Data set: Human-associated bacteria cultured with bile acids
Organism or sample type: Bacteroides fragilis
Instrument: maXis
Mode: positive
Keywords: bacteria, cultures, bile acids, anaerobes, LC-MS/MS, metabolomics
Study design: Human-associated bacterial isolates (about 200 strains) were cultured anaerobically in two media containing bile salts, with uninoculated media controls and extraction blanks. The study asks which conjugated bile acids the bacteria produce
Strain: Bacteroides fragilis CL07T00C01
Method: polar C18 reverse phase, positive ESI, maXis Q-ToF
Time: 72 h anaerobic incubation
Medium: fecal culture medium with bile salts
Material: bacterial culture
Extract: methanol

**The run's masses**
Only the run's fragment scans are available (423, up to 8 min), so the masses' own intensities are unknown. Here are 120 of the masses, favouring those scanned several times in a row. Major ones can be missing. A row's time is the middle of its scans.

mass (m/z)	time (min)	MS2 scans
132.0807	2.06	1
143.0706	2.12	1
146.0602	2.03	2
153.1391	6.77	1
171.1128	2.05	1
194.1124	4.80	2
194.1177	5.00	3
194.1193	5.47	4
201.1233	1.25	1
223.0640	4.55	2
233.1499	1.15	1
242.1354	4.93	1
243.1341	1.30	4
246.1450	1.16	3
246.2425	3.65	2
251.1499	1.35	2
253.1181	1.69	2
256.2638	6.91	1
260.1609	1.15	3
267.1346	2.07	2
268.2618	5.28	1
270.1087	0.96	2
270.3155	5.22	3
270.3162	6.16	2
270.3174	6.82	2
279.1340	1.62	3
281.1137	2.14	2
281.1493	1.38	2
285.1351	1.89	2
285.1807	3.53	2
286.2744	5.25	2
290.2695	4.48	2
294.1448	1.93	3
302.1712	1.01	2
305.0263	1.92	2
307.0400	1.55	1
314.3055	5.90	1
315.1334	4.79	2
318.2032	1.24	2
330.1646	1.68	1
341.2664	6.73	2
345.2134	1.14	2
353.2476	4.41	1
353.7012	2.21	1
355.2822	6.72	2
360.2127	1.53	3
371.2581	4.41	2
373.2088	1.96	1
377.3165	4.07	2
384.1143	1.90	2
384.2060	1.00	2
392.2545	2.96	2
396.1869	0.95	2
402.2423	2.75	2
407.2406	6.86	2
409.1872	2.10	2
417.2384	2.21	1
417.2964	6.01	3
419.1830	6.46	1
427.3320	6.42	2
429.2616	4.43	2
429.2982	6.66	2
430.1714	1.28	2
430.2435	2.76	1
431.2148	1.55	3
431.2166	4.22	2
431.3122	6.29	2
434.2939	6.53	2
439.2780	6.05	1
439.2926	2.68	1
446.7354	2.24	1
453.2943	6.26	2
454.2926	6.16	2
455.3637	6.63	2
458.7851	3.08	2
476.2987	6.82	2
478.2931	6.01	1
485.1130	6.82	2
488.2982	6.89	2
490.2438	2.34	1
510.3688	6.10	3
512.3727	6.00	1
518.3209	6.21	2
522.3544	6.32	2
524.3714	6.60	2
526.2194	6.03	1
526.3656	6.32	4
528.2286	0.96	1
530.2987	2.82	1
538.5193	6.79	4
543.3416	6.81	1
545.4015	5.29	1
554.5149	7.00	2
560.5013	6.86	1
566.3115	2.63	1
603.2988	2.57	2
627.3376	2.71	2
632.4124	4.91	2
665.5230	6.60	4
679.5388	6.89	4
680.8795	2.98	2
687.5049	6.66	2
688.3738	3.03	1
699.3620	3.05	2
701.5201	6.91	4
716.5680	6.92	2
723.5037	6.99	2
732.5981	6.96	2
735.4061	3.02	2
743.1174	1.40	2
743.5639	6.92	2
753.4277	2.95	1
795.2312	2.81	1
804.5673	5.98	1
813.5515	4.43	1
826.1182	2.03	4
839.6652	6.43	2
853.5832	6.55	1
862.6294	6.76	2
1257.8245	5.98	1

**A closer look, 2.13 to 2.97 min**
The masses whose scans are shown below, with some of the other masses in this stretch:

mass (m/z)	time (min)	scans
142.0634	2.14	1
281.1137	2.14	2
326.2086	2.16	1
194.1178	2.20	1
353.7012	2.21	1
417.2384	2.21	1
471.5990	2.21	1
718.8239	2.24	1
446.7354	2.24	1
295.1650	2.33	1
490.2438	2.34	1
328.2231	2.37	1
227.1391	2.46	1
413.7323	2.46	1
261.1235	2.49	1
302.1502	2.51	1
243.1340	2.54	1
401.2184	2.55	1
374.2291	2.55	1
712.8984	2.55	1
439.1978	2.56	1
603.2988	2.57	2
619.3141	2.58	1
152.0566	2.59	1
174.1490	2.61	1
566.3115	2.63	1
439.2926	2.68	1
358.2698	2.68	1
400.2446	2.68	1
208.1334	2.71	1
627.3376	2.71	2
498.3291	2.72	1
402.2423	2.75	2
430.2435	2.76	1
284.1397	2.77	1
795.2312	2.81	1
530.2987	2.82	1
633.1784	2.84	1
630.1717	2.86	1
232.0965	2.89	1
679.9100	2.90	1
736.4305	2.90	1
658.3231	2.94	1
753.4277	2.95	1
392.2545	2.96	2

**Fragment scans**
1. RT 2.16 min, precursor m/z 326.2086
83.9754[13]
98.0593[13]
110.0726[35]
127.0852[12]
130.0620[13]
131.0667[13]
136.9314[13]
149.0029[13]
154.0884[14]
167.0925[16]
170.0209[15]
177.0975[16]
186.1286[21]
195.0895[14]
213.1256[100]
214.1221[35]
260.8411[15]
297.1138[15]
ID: The ion is C16H28N3O4+. A better scan would help confirm this.

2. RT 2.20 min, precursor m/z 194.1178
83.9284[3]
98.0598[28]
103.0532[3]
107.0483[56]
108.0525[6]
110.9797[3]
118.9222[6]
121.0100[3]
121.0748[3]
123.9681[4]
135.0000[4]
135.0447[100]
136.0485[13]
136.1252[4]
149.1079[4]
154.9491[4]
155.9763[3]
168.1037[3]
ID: The ion is C11H16NO2+. A better scan would help confirm this. Estimated probability 0.97.
Peak assignments:
  135.0447 = C8H7O2+
  98.0598 = C5H8NO+

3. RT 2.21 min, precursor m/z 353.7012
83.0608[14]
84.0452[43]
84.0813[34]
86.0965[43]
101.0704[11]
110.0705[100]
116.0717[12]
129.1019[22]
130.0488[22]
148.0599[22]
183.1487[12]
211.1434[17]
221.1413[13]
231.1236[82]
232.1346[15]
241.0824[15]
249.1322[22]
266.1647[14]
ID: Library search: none. No formula scored well. Fragments with one fitting formula: 116.0717 C5H10NO2+, 101.0704 C4H9N2O+, 86.0965 C5H12N+, 84.0813 C5H10N+, 84.0452 C4H6NO+, 83.0608 C4H7N2+.

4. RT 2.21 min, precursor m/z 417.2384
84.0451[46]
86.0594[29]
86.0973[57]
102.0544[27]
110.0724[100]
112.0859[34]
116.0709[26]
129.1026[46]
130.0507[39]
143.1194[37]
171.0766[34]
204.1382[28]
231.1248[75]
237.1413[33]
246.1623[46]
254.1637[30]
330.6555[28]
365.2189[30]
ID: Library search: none. Formula candidates: C23H33N2O5+, score 0.17. Fragments with one fitting formula: 171.0766 C7H11N2O3+, 130.0507 C5H8NO3+, 116.0709 C5H10NO2+, 102.0544 C4H8NO2+, 86.0973 C5H12N+, 86.0594 C4H8NO+, 84.0451 C4H6NO+.

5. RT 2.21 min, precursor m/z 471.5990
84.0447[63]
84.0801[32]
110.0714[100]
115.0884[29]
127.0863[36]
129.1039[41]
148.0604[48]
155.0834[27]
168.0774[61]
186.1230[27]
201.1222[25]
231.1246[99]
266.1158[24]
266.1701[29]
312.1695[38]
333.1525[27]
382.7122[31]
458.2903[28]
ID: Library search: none. No formula scored well. Fragments with one fitting formula: 84.0801 C5H10N+, 84.0447 C4H6NO+.

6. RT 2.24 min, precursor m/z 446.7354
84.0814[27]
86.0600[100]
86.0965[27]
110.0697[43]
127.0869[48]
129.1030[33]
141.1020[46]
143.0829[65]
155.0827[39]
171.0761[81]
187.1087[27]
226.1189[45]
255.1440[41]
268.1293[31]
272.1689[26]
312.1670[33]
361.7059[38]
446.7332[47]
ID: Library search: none. No formula scored well. Fragments with one fitting formula: 171.0761 C7H11N2O3+, 129.1030 C6H13N2O+, 86.0965 C5H12N+, 86.0600 C4H8NO+, 84.0814 C5H10N+.

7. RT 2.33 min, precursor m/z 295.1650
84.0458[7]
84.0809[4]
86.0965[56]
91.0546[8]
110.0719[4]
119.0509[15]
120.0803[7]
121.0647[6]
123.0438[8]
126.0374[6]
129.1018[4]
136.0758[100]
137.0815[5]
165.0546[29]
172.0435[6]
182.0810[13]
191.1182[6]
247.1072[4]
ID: Tentatively H-Leu-Tyr-OH, CC(C)CC(N)C(=O)NC(Cc1ccc(O)cc1)C(=O)O or a related isomer (C15H22N2O4, [M+H]+). Estimated probability 0.55.
Peak assignments:
  247.1072 = C13H15N2O3+
  191.1182 = C11H15N2O+
  182.0810 = C9H12NO3+
  165.0546 = C9H9O3+
  136.0758 = C8H10NO+
  129.1018 = C6H13N2O+
  123.0438 = C7H7O2+
  121.0647 = C8H9O+
  120.0803 = C8H10N+
  91.0546 = C7H7+
  86.0965 = C5H12N+
  84.0809 = C5H10N+

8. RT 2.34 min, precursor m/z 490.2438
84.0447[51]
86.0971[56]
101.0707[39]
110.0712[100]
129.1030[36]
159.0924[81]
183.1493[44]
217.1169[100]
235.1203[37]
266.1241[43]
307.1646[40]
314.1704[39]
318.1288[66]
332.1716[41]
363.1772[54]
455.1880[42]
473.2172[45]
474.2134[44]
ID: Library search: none. No formula scored well. Mass differences fit NH3 to 473.2172. Fragments with one fitting formula: 129.1030 C6H13N2O+, 110.0712 C5H8N3+, 101.0707 C4H9N2O+, 86.0971 C5H12N+, 84.0447 C4H6NO+.

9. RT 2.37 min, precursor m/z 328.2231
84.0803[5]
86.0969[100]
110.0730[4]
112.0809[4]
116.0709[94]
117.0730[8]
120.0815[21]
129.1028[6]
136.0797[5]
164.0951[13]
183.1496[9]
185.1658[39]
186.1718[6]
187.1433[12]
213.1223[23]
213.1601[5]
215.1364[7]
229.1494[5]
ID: C16H30N3O4+; most likely C16H29N3O4 as [M+H]+. No structure assigned. Estimated probability 0.96.
Peak assignments:
  213.1601 = C11H21N2O2+
  185.1658 = C10H21N2O+
  183.1496 = C10H19N2O+
  164.0951 = C9H12N2O+•
  129.1028 = C6H13N2O+
  120.0815 = C8H10N+
  116.0709 = C5H10NO2+
  86.0969 = C5H12N+
  84.0803 = C5H10N+
Possible structures for C16H29N3O4 [M+H]+ (probability):
  Leu-Val-Pro, CC(C)CC(N)C(=O)NC(C(=O)N1CCCC1C(=O)O)C(C)C 7%
  Val-Leu-Pro, CC(C)CC(NC(=O)C(N)C(C)C)C(=O)N1CCCC1C(=O)O 5%
  Ile-Val-Pro, CCC(C)C(N)C(=O)NC(C(=O)N1CCCC1C(=O)O)C(C)C 4%
  none of these 84%

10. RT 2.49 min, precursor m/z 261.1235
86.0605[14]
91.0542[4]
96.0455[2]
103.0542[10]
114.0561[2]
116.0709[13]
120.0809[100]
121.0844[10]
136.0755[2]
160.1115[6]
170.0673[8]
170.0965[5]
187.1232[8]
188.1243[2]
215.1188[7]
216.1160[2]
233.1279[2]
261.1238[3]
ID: Tentatively cyclo(Phe-4-Hyp), O=C1C(Cc2ccccc2)N=C(O)C2CC(O)CN12 (C14H16N2O3, [M+H]+). Estimated probability 0.68. Likely class: Carboxylic acids and derivatives.
Peak assignments:
  261.1238 = C14H17N2O3+ precursor
  215.1188 = C13H15N2O+
  187.1232 = C12H15N2+
  170.0965 = C12H12N+
  160.1115 = C11H14N+
  120.0809 = C8H10N+
  116.0709 = C5H10NO2+
  103.0542 = C8H7+
  86.0605 = C4H8NO+
Possible structures for C14H16N2O3 [M+H]+ (probability):
  cyclo(Phe-4-Hyp), O=C1C(Cc2ccccc2)N=C(O)C2CC(O)CN12 68%
  cyclo(-L-Phe-D-6-Hyp), O=C1C(Cc2ccccc2)N=C(O)C2(O)CCCN12 10%
  none of these 22%

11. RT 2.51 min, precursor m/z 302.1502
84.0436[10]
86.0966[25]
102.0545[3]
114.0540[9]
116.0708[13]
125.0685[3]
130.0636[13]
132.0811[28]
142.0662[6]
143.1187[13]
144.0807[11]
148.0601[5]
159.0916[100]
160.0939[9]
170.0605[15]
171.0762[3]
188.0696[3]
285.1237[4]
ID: [M+H]+ of C16H19N3O3; probably trp-pro, NC(Cc1c[nH]c2ccccc12)C(=O)N1CCCC1C(=O)O or a near isomer. Estimated probability 0.77.
Peak assignments:
  170.0605 = C11H8NO+
  159.0916 = C10H11N2+
  144.0807 = C10H10N+
  143.1187 = C7H15N2O+
  142.0662 = C10H8N+
  132.0811 = C9H10N+
  116.0708 = C5H10NO2+
  86.0966 = C5H12N+
  84.0436 = C4H6NO+

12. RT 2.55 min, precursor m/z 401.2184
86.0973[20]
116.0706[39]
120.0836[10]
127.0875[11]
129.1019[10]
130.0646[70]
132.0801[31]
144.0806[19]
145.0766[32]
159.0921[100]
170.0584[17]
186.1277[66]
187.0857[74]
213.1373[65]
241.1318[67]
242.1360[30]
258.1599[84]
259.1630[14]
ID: [M+H]+ of C21H28N4O4; probably CC(C)C(NC(=O)C(N)Cc1c[nH]c2ccccc12)C(=O)N1CCCC1C(=O)O or a near isomer. Estimated probability 0.73. Likely class: Carboxylic acids and derivatives.
Peak assignments:
  258.1599 = C15H20N3O+
  241.1318 = C12H19NO4+•
  186.1277 = C13H16N+
  159.0921 = C10H11N2+
  145.0766 = C9H9N2+
  144.0806 = C10H10N+
  132.0801 = C9H10N+
  130.0646 = C9H8N+
  129.1019 = C6H13N2O+
  127.0875 = C6H11N2O+
  116.0706 = C5H10NO2+
  86.0973 = C5H12N+

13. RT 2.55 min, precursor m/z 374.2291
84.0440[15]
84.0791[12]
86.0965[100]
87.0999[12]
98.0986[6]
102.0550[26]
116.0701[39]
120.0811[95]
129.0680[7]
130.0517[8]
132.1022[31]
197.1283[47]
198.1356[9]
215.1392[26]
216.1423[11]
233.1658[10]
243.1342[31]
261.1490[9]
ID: C17H32N3O6+; most likely C17H31N3O6 as [M+H]+. No structure assigned. Estimated probability 0.78.
Peak assignments:
  261.1490 = C16H21O3+
  243.1342 = C11H19N2O4+
  233.1658 = C14H21N2O+
  215.1392 = C10H19N2O3+
  197.1283 = C10H17N2O2+
  132.1022 = C6H14NO2+
  120.0811 = C8H10N+
  116.0701 = C5H10NO2+
  102.0550 = C4H8NO2+
  86.0965 = C5H12N+
  84.0440 = C4H6NO+
Possible structures for C17H31N3O6 [M+H]+ (probability):
  Leu-Glu-Ile, CCC(C)C(NC(=O)C(CCC(=O)O)NC(=O)C(N)CC(C)C)C(=O)O 7%
  Leu-Glu-Leu, CC(C)CC(N)C(=O)NC(CCC(=O)O)C(=O)NC(CC(C)C)C(=O)O 7%
  Glu-Ile-Leu, CCC(C)C(NC(=O)C(N)CCC(=O)O)C(=O)NC(CC(C)C)C(=O)O 7%
  Ile-Glu-Ile, CCC(C)C(N)C(=O)NC(CCC(=O)O)C(=O)NC(C(=O)O)C(C)CC 7%
  none of these 72%

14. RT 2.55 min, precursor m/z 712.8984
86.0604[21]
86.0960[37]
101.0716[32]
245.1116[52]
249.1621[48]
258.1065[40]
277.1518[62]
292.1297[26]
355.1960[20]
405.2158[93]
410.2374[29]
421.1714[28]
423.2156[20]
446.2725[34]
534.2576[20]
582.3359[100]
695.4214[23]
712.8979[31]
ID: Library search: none. No formula scored well. Fragments with one fitting formula: 101.0716 C4H9N2O+, 86.0960 C5H12N+, 86.0604 C4H8NO+.

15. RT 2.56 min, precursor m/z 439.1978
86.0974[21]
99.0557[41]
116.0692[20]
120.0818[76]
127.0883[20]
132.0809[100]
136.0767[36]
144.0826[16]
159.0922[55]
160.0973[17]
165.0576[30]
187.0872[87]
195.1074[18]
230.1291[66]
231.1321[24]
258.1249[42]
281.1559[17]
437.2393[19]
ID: C23H27N4O5+; most likely C23H26N4O5 as [M+H]+. No structure assigned. Estimated probability 0.78.
Peak assignments:
  281.1559 = C19H21O2+
  258.1249 = C14H16N3O2+
  230.1291 = C13H16N3O+
  187.0872 = C11H11N2O+
  165.0576 = C12H7N+•
  159.0922 = C10H11N2+
  136.0767 = C8H10NO+
  132.0809 = C9H10N+
  120.0818 = C8H10N+
  99.0557 = C4H7N2O+
  86.0974 = C5H12N+
Possible structures for C23H26N4O5 [M+H]+ (probability):
  CC(N)C(=O)NC(Cc1c[nH]c2ccccc12)C(=O)NC(Cc1ccc(O)cc1)C(=O)O 22%
  CC(NC(=O)C(N)Cc1c[nH]c2ccccc12)C(=O)NC(Cc1ccc(O)cc1)C(=O)O 8%
  NC(CO)C(=O)NC(Cc1c[nH]c2ccccc12)C(=O)NC(Cc1ccccc1)C(=O)O 3%
  NC(Cc1ccccc1)C(=O)NC(Cc1c[nH]c2ccccc12)C(=O)NC(CO)C(=O)O 3%
  none of these 64%

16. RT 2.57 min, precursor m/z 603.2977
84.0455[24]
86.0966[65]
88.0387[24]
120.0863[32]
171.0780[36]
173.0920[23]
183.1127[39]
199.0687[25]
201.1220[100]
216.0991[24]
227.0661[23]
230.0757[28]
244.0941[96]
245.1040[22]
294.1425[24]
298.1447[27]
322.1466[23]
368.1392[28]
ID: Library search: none. No formula scored well. Fragments with one fitting formula: 173.0920 C7H13N2O3+, 88.0387 C3H6NO2+, 86.0966 C5H12N+, 84.0455 C4H6NO+.

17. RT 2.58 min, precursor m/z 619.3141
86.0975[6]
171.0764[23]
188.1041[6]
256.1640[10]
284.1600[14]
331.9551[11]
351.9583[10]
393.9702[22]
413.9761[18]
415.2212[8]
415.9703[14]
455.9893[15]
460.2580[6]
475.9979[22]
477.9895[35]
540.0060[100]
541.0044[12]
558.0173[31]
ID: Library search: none. No formula scored well. Fragments with one fitting formula: 171.0764 C7H11N2O3+, 86.0975 C5H12N+.

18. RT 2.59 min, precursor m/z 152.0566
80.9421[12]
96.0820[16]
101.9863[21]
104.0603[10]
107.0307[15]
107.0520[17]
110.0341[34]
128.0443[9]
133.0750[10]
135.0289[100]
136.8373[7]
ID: Ion formula probably C5H6N5O+. The call may need more than this one scan.

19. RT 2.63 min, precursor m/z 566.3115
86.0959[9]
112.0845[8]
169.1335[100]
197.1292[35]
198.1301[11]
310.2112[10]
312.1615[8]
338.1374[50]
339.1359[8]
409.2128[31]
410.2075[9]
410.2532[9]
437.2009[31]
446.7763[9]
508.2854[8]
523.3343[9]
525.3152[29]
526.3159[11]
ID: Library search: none. No formula scored well. Fragments with one fitting formula: 86.0959 C5H12N+.

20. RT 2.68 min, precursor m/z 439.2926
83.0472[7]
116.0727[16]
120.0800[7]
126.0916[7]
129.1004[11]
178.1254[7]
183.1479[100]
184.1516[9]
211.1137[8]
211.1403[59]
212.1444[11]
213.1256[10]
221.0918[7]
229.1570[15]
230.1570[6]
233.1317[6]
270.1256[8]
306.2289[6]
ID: Ion formula probably C22H39N4O5+.

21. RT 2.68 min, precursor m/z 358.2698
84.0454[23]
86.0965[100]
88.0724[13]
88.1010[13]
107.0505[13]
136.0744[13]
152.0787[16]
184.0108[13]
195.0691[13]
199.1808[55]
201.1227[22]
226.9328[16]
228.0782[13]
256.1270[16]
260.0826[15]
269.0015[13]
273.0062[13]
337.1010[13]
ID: The ion is C18H36N3O4+. A better scan would help confirm this.

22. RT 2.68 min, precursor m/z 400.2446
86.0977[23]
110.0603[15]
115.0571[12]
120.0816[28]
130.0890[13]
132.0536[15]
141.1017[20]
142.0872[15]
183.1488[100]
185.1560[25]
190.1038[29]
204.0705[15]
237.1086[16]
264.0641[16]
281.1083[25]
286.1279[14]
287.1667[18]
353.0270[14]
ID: Ion formula probably C19H34N3O6+. Estimated probability 0.65.
Peak assignments:
  286.1279 = C13H20NO6+
  237.1086 = C8H17N2O6+
  183.1488 = C10H19N2O+
  142.0872 = C7H12NO2+
  141.1017 = C7H13N2O+
  120.0816 = C8H10N+
  110.0603 = C6H8NO+
Possible structures for C19H33N3O6 [M+H]+ (probability):
  COC(=O)CNC(=O)C(CC(C)C)NC(=O)C1CCCN1C(=O)OC(C)(C)C 22%
  CCC1NC(=O)C(C(C)C)OC(=O)C(C(C)C)N(C)C(=O)C(C(C)O)NC1=O (in silico) 3%
  none of these 75%

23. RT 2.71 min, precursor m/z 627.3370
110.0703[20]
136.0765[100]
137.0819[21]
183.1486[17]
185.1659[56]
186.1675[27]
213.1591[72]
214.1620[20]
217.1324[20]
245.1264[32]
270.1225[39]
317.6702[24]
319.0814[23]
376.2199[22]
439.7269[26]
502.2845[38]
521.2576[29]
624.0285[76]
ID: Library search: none. No formula scored well. Fragments with one fitting formula: 136.0765 C8H10NO+.

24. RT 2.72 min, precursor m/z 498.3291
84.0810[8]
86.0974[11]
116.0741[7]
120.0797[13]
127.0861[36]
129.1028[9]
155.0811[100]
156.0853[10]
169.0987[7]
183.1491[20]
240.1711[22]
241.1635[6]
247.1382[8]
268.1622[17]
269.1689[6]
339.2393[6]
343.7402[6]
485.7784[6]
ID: Ion formula probably C24H44N5O6+. Estimated probability 0.80.
Peak assignments:
  339.2393 = C17H31N4O3+
  268.1622 = C8H22N5O5+
  240.1711 = C12H22N3O2+
  183.1491 = C10H19N2O+
  155.0811 = C7H11N2O2+
  129.1028 = C6H13N2O+
  127.0861 = C6H11N2O+
  86.0974 = C5H12N+
  84.0810 = C5H10N+
Possible structures for C24H43N5O6 [M+H]+ (probability):
  CCC(C)C(NC(=O)C1CCCN1C(=O)CN)C(=O)NC(C(=O)NC(CC(C)C)C(=O)O)C(C)C (in silico) 9%
  CCC(C)C(NC(=O)C(CC(C)C)NC(=O)C1CCCN1C(=O)CN)C(=O)NC(C(=O)O)C(C)C (in silico) 8%
  none of these 83%

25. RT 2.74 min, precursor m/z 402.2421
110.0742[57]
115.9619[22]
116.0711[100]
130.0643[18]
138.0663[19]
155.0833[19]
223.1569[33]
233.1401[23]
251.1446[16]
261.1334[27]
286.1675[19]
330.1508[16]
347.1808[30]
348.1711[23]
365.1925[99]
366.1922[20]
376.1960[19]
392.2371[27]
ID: Ion formula probably C19H36N3O4S+. A better scan would help confirm this.

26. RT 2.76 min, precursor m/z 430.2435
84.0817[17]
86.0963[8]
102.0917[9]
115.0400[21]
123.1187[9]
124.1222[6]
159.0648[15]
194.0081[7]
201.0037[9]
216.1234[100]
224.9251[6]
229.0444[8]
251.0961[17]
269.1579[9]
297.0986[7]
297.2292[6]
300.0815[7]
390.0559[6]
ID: Ion formula probably C21H36NO8+. Estimated probability 0.57.
Peak assignments:
  216.1234 = C10H18NO4+
  201.0037 = C7H5O7+
  159.0648 = C7H11O4+
  115.0400 = C5H7O3+
  102.0917 = C5H12NO+
  86.0963 = C5H12N+
  84.0817 = C5H10N+

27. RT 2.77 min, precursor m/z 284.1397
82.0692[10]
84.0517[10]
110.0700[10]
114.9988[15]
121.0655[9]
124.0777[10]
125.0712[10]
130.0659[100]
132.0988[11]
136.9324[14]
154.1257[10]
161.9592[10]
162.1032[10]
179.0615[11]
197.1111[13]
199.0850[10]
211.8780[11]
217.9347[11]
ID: C16H18N3O2+; most likely C16H17N3O2 as [M+H]+. No structure assigned.

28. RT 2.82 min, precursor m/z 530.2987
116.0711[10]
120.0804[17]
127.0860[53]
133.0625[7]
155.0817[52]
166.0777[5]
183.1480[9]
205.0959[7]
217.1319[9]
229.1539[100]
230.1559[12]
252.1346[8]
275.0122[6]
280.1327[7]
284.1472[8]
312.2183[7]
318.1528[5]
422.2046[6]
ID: C27H40N5O6+; most likely C27H39N5O6 as [M+H]+. No structure assigned. A better scan would help confirm this. Estimated probability 0.71.
Peak assignments:
  422.2046 = C19H28N5O6+
  252.1346 = C12H18N3O3+
  155.0817 = C7H11N2O2+
  127.0860 = C6H11N2O+
  120.0804 = C8H10N+
  116.0711 = C5H10NO2+
Possible structures for C27H39N5O6 [M+H]+ (probability):
  CCC(C)C(NC(=O)C1CCCN1C(=O)C(Cc1ccccc1)NC(=O)C1CCCN1C(=O)CN)C(=O)O 15%
  CC(C)CC(NC(=O)C1CCCN1C(=O)C(Cc1ccccc1)NC(=O)C1CCCN1C(=O)CN)C(=O)O 7%
  none of these 78%

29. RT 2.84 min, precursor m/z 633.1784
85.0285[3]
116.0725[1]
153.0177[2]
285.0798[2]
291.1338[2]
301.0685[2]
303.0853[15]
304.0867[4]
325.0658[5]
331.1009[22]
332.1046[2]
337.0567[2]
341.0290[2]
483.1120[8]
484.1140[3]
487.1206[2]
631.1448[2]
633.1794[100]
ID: [M+Na]+ of C28H34O15; probably Hesperidin, COc1ccc(C2CC(=O)c3c(O)cc(OC4OC(COC5OC(C)C(O)C(O)C5O)C(O)C(O)C4O)cc3O2)cc1O or a near isomer. Estimated probability 0.86.
Peak assignments:
  633.1794 = C28H34NaO15+ precursor
  487.1206 = C22H24NaO11+
  337.0567 = C15H13O9+
  331.1009 = C12H20NaO9+
  301.0685 = C14H14NaO6+
  153.0177 = C7H5O4+
  85.0285 = C4H5O2+
Possible structures for C28H34O15 [M+Na]+ (probability):
  Hesperidin, COc1ccc(C2CC(=O)c3c(O)cc(OC4OC(COC5OC(C)C(O)C(O)C5O)C(O)C(O)C4O)cc3O2)cc1O 29%
  Neohesperidin, COc1ccc(C2CC(=O)c3c(O)cc(OC4OC(CO)C(O)C(O)C4OC4OC(C)C(O)C(O)C4O)cc3O2)cc1O 10%
  COc1cc(C2CC(=O)c3c(O)cc(OC4OC(CO)C(O)C(O)C4OC4OC(C)C(O)C(O)C4O)cc3O2)ccc1O 4%
  none of these 57%

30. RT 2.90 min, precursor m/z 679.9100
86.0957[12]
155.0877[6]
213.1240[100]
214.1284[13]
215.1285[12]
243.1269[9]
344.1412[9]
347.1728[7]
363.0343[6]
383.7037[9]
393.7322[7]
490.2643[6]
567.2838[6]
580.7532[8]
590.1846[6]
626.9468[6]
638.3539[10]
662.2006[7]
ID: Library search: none. No formula scored well. Fragments with one fitting formula: 86.0957 C5H12N+.

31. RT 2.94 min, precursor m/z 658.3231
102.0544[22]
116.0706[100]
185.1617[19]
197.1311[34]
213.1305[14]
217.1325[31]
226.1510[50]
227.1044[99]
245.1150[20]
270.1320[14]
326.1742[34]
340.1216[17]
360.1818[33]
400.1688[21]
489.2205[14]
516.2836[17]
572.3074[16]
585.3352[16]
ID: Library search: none. No formula scored well. Fragments with one fitting formula: 116.0706 C5H10NO2+, 102.0544 C4H8NO2+.

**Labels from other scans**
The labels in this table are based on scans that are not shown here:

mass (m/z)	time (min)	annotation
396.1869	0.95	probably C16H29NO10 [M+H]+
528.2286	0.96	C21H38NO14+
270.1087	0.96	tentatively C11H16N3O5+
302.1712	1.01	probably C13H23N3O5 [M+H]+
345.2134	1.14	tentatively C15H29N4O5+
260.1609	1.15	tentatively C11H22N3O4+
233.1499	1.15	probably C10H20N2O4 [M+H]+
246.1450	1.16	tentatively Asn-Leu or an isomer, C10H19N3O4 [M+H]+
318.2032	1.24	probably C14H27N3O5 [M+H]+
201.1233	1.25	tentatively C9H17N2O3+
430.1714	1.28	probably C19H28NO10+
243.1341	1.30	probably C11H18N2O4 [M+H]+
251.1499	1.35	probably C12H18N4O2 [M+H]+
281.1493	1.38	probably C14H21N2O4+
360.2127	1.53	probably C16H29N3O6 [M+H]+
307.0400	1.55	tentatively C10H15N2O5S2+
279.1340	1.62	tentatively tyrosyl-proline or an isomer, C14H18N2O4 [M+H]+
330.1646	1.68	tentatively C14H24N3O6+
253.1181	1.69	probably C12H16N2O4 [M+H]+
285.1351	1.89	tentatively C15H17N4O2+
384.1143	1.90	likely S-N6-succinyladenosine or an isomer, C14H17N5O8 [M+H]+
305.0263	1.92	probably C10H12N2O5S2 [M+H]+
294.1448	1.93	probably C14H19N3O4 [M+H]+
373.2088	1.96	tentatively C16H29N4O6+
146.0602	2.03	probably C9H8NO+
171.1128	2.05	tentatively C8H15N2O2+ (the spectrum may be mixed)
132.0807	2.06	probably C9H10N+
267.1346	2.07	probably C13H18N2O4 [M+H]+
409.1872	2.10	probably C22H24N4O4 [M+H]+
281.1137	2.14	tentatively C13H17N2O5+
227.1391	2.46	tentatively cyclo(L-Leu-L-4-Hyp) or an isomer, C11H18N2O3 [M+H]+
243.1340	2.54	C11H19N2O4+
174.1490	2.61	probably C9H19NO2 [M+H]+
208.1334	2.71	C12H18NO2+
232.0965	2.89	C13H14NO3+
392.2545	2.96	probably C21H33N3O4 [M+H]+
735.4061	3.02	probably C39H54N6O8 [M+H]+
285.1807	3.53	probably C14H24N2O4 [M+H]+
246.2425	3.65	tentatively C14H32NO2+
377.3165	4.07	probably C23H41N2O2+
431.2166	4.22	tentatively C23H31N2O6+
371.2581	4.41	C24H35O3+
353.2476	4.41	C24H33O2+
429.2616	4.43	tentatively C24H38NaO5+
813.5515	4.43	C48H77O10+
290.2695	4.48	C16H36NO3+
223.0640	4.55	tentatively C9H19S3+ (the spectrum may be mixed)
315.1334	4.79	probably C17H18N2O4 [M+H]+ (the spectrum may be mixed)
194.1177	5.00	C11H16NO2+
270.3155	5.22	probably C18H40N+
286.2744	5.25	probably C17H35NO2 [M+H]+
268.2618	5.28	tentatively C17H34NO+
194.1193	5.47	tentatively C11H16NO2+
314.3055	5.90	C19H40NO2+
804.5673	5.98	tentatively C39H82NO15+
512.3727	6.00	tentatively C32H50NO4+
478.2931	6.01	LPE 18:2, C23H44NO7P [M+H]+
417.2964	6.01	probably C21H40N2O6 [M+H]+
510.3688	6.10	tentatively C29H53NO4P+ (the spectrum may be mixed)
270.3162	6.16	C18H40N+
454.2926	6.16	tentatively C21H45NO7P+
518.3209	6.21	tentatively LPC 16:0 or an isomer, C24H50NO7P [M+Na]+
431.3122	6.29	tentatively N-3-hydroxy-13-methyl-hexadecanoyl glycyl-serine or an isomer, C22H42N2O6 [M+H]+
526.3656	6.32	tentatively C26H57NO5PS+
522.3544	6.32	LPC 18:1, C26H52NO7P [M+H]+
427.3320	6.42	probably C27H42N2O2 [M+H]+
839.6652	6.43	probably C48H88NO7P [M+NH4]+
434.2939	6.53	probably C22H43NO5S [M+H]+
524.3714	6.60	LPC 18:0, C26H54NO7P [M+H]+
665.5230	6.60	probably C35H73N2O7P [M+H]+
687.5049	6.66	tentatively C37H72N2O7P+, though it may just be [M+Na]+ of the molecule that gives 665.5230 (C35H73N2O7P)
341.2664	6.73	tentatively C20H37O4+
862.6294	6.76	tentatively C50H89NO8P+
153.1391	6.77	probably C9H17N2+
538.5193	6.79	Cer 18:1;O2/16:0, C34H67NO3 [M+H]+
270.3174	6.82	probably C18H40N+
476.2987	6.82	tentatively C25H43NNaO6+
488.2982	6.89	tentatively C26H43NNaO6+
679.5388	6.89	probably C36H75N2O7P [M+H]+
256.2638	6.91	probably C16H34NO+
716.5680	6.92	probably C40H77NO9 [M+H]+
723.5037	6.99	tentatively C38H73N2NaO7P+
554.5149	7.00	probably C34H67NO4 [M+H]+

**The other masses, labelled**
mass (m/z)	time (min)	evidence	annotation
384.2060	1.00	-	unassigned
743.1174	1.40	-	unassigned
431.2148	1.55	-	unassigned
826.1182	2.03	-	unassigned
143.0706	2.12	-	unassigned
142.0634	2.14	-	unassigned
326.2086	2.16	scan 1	probably C16H28N3O4+
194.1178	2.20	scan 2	probably C11H16NO2+
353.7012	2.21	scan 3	unassigned
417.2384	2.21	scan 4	unassigned
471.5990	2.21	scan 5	unassigned
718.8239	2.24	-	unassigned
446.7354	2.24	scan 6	unassigned
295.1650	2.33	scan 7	tentatively H-Leu-Tyr-OH or an isomer, C15H22N2O4 [M+H]+
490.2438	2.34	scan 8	unassigned
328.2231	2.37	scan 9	probably C16H29N3O4 [M+H]+
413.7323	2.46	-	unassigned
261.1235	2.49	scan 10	tentatively cyclo(Phe-4-Hyp), C14H16N2O3 [M+H]+
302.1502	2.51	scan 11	likely trp-pro or an isomer, C16H19N3O3 [M+H]+
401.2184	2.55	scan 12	likely CC(C)C(NC(=O)C(N)Cc1c[nH]c2ccccc12)C(=O)N1CCCC1C(=O)O or an isomer, C21H28N4O4 [M+H]+
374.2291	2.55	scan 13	probably C17H31N3O6 [M+H]+
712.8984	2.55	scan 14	unassigned
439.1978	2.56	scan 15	probably C23H26N4O5 [M+H]+
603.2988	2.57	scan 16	unassigned
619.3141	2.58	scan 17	unassigned
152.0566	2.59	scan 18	tentatively C5H6N5O+
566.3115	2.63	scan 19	unassigned
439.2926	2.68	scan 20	tentatively C22H39N4O5+
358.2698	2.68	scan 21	probably C18H36N3O4+
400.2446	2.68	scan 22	tentatively C19H34N3O6+
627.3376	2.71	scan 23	unassigned
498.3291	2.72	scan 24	tentatively C24H44N5O6+
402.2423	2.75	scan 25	tentatively C19H36N3O4S+
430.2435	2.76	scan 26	tentatively C21H36NO8+
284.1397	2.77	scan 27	probably C16H17N3O2 [M+H]+
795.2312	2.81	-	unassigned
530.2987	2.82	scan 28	probably C27H39N5O6 [M+H]+
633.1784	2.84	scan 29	likely Hesperidin or an isomer, C28H34O15 [M+Na]+
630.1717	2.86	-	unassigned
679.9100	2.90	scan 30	unassigned
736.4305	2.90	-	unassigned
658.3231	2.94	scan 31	unassigned
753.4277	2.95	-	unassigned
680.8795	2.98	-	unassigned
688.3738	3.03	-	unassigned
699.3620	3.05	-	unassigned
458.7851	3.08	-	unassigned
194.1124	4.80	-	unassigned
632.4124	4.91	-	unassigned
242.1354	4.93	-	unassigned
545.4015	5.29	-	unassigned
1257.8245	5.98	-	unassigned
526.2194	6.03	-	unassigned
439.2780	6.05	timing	probably [M+Na]+ of the molecule that gives 417.2964 (C21H40N2O6)
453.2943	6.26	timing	probably [M+Na]+ of the molecule that gives 431.3122 (C22H42N2O6)
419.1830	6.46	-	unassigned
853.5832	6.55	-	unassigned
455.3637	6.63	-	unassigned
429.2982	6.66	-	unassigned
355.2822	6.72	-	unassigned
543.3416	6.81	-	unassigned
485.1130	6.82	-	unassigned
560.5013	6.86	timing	probably [M+Na]+ of the molecule that gives 538.5193 (Cer 18:1;O2/16:0)
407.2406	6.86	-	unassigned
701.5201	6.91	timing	probably [M+Na]+ of the molecule that gives 679.5388 (C36H75N2O7P)
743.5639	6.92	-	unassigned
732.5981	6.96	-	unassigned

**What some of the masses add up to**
- At 6.01 min, 2 masses probably come from one molecule, C21H40N2O6: 417.2964 [M+H]+ and 439.2780 [M+Na]+.
- At 6.29 min, 2 masses probably come from one molecule, tentatively N-3-hydroxy-13-methyl-hexadecanoyl glycyl-serine or an isomer (C22H42N2O6): 431.3122 [M+H]+ and 453.2943 [M+Na]+.
- At 6.79 min, 2 masses probably come from one molecule, Cer 18:1;O2/16:0 (C34H67NO3): 538.5193 [M+H]+ and 560.5013 [M+Na]+.
- At 6.89 min, 2 masses probably come from one molecule, C36H75N2O7P: 679.5388 [M+H]+ and 701.5201 [M+Na]+.